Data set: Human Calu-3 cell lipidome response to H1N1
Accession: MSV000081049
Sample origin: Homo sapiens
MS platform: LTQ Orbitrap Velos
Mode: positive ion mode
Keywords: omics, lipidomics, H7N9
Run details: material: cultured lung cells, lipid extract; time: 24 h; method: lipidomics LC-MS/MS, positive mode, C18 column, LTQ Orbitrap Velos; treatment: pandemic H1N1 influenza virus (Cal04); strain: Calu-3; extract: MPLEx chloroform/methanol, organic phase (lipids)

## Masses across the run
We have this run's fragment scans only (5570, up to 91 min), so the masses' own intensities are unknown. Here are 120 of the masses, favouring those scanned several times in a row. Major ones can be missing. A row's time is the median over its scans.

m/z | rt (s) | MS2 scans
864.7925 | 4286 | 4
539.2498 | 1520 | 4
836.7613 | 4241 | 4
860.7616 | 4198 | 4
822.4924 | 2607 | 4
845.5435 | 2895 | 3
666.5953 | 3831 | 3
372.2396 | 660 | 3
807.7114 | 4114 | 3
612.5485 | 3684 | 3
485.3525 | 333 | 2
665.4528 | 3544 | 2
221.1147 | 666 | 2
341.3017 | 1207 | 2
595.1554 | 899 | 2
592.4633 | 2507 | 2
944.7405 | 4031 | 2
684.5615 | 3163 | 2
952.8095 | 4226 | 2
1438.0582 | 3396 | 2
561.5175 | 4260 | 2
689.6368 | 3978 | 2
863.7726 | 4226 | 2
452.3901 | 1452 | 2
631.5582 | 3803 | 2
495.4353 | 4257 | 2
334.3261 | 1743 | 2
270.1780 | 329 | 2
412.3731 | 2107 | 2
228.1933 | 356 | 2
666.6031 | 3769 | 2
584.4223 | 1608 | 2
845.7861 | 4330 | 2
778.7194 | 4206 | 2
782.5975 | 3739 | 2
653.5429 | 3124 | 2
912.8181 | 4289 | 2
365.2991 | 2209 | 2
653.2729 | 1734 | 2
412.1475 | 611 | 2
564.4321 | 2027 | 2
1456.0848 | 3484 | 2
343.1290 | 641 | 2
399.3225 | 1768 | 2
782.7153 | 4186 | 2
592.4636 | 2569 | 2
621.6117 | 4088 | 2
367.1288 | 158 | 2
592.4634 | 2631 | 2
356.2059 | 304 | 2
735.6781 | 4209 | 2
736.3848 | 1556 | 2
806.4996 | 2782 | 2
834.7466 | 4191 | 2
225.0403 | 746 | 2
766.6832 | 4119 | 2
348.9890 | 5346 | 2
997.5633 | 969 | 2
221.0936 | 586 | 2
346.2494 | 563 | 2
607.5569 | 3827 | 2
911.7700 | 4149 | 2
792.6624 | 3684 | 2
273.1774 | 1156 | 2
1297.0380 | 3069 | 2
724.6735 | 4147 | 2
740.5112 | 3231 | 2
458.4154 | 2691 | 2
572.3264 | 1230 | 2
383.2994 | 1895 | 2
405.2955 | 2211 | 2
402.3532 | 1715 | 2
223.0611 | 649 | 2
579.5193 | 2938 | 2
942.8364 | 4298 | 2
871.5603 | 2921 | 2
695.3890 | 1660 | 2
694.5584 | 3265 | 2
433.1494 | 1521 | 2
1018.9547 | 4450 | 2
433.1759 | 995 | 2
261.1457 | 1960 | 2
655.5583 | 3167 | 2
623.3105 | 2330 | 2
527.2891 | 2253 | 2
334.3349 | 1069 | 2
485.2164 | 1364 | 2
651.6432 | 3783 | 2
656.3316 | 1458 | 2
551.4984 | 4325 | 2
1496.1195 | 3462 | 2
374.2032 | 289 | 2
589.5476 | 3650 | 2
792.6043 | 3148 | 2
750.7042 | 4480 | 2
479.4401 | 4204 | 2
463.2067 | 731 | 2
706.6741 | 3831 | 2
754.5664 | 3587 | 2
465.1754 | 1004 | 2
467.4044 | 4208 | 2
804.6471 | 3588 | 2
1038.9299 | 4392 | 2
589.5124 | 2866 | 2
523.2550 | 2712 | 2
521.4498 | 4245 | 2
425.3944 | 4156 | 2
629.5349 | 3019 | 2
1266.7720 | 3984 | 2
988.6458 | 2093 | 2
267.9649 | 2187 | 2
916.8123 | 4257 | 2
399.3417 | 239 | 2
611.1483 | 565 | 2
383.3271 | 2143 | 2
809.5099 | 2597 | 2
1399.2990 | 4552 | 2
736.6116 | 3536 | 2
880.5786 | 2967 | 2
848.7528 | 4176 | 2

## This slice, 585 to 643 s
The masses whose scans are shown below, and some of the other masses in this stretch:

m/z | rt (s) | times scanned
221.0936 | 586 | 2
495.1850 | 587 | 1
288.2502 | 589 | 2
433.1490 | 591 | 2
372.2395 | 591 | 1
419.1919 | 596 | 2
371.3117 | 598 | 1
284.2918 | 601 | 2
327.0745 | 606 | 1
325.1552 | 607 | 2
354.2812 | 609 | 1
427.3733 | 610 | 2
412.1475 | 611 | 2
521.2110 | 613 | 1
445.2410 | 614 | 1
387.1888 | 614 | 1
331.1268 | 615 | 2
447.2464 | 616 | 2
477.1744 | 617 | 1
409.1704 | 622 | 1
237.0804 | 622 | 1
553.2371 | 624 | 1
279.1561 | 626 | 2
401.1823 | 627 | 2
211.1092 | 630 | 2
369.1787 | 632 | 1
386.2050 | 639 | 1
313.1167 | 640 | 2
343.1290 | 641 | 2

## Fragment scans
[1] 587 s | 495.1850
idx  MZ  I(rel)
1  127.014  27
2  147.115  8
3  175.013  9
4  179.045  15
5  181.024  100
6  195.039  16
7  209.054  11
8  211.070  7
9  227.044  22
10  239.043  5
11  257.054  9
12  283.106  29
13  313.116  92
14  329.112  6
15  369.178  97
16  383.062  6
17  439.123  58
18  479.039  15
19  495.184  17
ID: Precursor loses C4H8 to 439.123. Small ions: 147.115 C11H15+. Candidate ion formulas, none certain: C21H37O9P2+, score 0.22.

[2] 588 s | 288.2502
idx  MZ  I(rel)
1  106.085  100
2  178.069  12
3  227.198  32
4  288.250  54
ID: Likely Lauryl diethanolamide, CCCCCCCCCCCC(=O)N(CCO)CCO or a close isomer (C16H33NO3, [M+H]+). Likely class: Fatty Acyls.
Assigned peaks:
- 106.085 C4H12NO2+
- 227.198 C14H27O2+ (C2H7NO lost)
- 288.250 C16H34NO3+ (precursor)
Structure candidates for C16H33NO3 [M+H]+, most likely first:
- Lauryl diethanolamide, CCCCCCCCCCCC(=O)N(CCO)CCO: 43%
- not listed: 57%

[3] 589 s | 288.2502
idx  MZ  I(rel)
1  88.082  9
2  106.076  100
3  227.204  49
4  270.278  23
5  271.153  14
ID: Composition C16H34NO3+; not identified further. Likely class: Fatty Acyls. A better scan would help confirm this.
Assigned peaks:
- 106.076 C8H10+•

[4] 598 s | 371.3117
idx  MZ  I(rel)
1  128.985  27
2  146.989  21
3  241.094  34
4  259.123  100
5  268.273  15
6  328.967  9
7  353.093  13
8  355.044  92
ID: Composition C22H43O4+; not identified further. A better scan would help confirm this. Some main peaks are unassigned, so the spectrum may be mixed.

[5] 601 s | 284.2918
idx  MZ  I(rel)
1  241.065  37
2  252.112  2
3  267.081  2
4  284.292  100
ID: Tentative composition C18H38NO+.

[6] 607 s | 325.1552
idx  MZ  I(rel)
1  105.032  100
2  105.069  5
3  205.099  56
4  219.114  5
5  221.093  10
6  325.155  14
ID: Composition C24H21O+; not identified further.
Assigned peaks:
- 105.032 C7H5O+
- 105.069 C8H9+
- 205.099 C16H13+
- 219.114 C17H15+
- 221.093 C16H13O+
- 325.155 C24H21O+ (precursor)

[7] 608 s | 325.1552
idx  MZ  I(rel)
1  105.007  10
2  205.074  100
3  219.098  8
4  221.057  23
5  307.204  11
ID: Composition C24H21O+; not identified further. A better scan would help confirm this. Some main peaks are unassigned, so the spectrum may be mixed.

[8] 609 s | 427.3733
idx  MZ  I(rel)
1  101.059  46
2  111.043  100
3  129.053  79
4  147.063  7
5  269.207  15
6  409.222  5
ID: Ion C26H51O4+, likely [M+H]+ of C26H50O4; structure open. Likely class: Fatty Acyls.
Assigned peaks:
- 101.059 C5H9O2+
- 111.043 C6H7O2+
- 129.053 C6H9O3+
- 147.063 C6H11O4+
- 269.207 C16H29O3+
Structure candidates for C26H50O4 [M+H]+, most likely first:
- bis(8-methylnonyl) hexanedioate, CC(C)CCCCCCCOC(=O)CCCCC(=O)OCCCCCCCC(C)C: 21%
- didecyl hexanedioate, CCCCCCCCCCOC(=O)CCCCC(=O)OCCCCCCCCCC: 8%
- bis(5-methyl-2-propan-2-ylhexyl) hexanedioate, CC(C)CCC(COC(=O)CCCCC(=O)OCC(CCC(C)C)C(C)C)C(C)C: 3%
- not listed: 68%

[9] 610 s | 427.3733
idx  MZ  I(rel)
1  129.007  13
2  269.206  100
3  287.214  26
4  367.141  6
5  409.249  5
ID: Composition C26H51O4+; not identified further. A better scan would help confirm this. Some main peaks are unassigned, so the spectrum may be mixed.

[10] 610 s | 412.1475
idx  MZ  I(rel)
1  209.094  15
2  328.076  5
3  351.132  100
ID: Candidate ion formulas, none certain: C19H27NO7P+, score 0.62. Top candidate: [M+H]+ of C19H26NO7P. If C19H27NO7P+: fragments: 351.132 C18H24O5P+, 209.094 C15H13O+.

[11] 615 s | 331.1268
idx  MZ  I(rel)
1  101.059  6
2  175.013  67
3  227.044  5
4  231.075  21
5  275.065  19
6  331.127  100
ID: Tentative composition C15H24O6P+.
Assigned peaks:
- 101.059 C5H9O2+
- 175.013 C6H8O4P+
- 227.044 C10H12O4P+
- 231.075 C10H16O4P+
- 275.065 C11H16O6P+ (C4H8 lost)
- 331.127 C15H24O6P+ (precursor)
Structure candidates for C15H23O6P [M+H]+, most likely first:
- CCCCOP(=O)(OCC1(CO)COC1)Oc1ccccc1 (in silico): 15%
- not listed: 85%

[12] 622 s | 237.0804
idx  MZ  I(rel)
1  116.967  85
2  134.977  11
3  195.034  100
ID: Reads as inorganic or metal-containing ion.

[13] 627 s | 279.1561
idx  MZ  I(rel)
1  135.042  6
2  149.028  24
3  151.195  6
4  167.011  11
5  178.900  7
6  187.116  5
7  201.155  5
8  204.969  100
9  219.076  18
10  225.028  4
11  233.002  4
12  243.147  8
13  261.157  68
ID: Tentative composition C16H23O4+. A better scan would help confirm this. Some main peaks are unassigned, so the spectrum may be mixed.

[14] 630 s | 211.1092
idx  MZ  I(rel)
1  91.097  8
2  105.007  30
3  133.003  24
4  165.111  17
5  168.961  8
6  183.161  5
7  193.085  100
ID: Composition C15H15O+; not identified further. A better scan would help confirm this. Some main peaks are unassigned, so the spectrum may be mixed.

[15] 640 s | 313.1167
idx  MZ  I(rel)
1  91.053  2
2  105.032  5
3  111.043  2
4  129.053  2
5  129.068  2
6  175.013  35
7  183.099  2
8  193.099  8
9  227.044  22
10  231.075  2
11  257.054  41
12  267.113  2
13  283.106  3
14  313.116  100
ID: Precursor loses C4H8 to 257.054. Small ions: 129.068 C10H9+. Candidate ion formulas, none certain: C15H22O5P+, score 0.48; C16H22ClO4+, score 0.33.

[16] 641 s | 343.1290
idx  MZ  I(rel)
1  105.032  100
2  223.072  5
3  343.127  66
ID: Tentative composition C23H19O3+.
Assigned peaks:
- 105.032 C7H5O+
- 223.072 C15H11O2+
- 343.127 C23H19O3+ (precursor)
Structure candidates for C23H18O3 [M+H]+, most likely first:
- O=C(CC1c2ccccc2OC1C(=O)c1ccccc1)c1ccccc1: 12%
- 1,2,5-triphenylpentane-1,3,5-trione, O=C(CC(=O)C(C(=O)c1ccccc1)c1ccccc1)c1ccccc1: 5%
- not listed: 83%

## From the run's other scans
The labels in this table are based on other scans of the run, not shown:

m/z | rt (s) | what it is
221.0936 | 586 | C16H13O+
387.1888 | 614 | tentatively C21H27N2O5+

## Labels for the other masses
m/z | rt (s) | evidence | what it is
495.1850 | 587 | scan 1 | not assigned
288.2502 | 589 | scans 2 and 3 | likely Lauryl diethanolamide or an isomer, C16H33NO3 [M+H]+, usually a lab contaminant
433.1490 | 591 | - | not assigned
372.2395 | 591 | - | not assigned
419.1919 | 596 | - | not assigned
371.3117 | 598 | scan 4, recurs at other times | probably C22H43O4+ (the spectrum may be mixed) (perhaps background, or a peak's tail)
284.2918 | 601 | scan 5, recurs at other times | tentatively C18H38NO+ (perhaps background, or a peak's tail)
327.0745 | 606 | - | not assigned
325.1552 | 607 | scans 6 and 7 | C24H21O+
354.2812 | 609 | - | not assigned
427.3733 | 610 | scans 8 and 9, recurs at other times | probably C26H50O4 [M+H]+ (perhaps background, or a peak's tail)
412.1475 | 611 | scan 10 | not assigned
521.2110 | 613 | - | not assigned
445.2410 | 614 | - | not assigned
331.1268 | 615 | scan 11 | tentatively C15H24O6P+
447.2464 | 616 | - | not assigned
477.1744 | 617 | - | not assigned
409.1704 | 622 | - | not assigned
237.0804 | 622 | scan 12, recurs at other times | probably an inorganic or metal-containing ion (perhaps background, or a peak's tail)
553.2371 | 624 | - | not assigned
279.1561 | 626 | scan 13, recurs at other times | tentatively C16H23O4+ (the spectrum may be mixed) (perhaps background, or a peak's tail)
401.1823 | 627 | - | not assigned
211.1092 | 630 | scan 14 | probably C15H15O+ (the spectrum may be mixed)
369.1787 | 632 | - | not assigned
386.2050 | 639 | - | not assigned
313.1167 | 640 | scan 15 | not assigned
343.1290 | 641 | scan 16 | tentatively C23H19O3+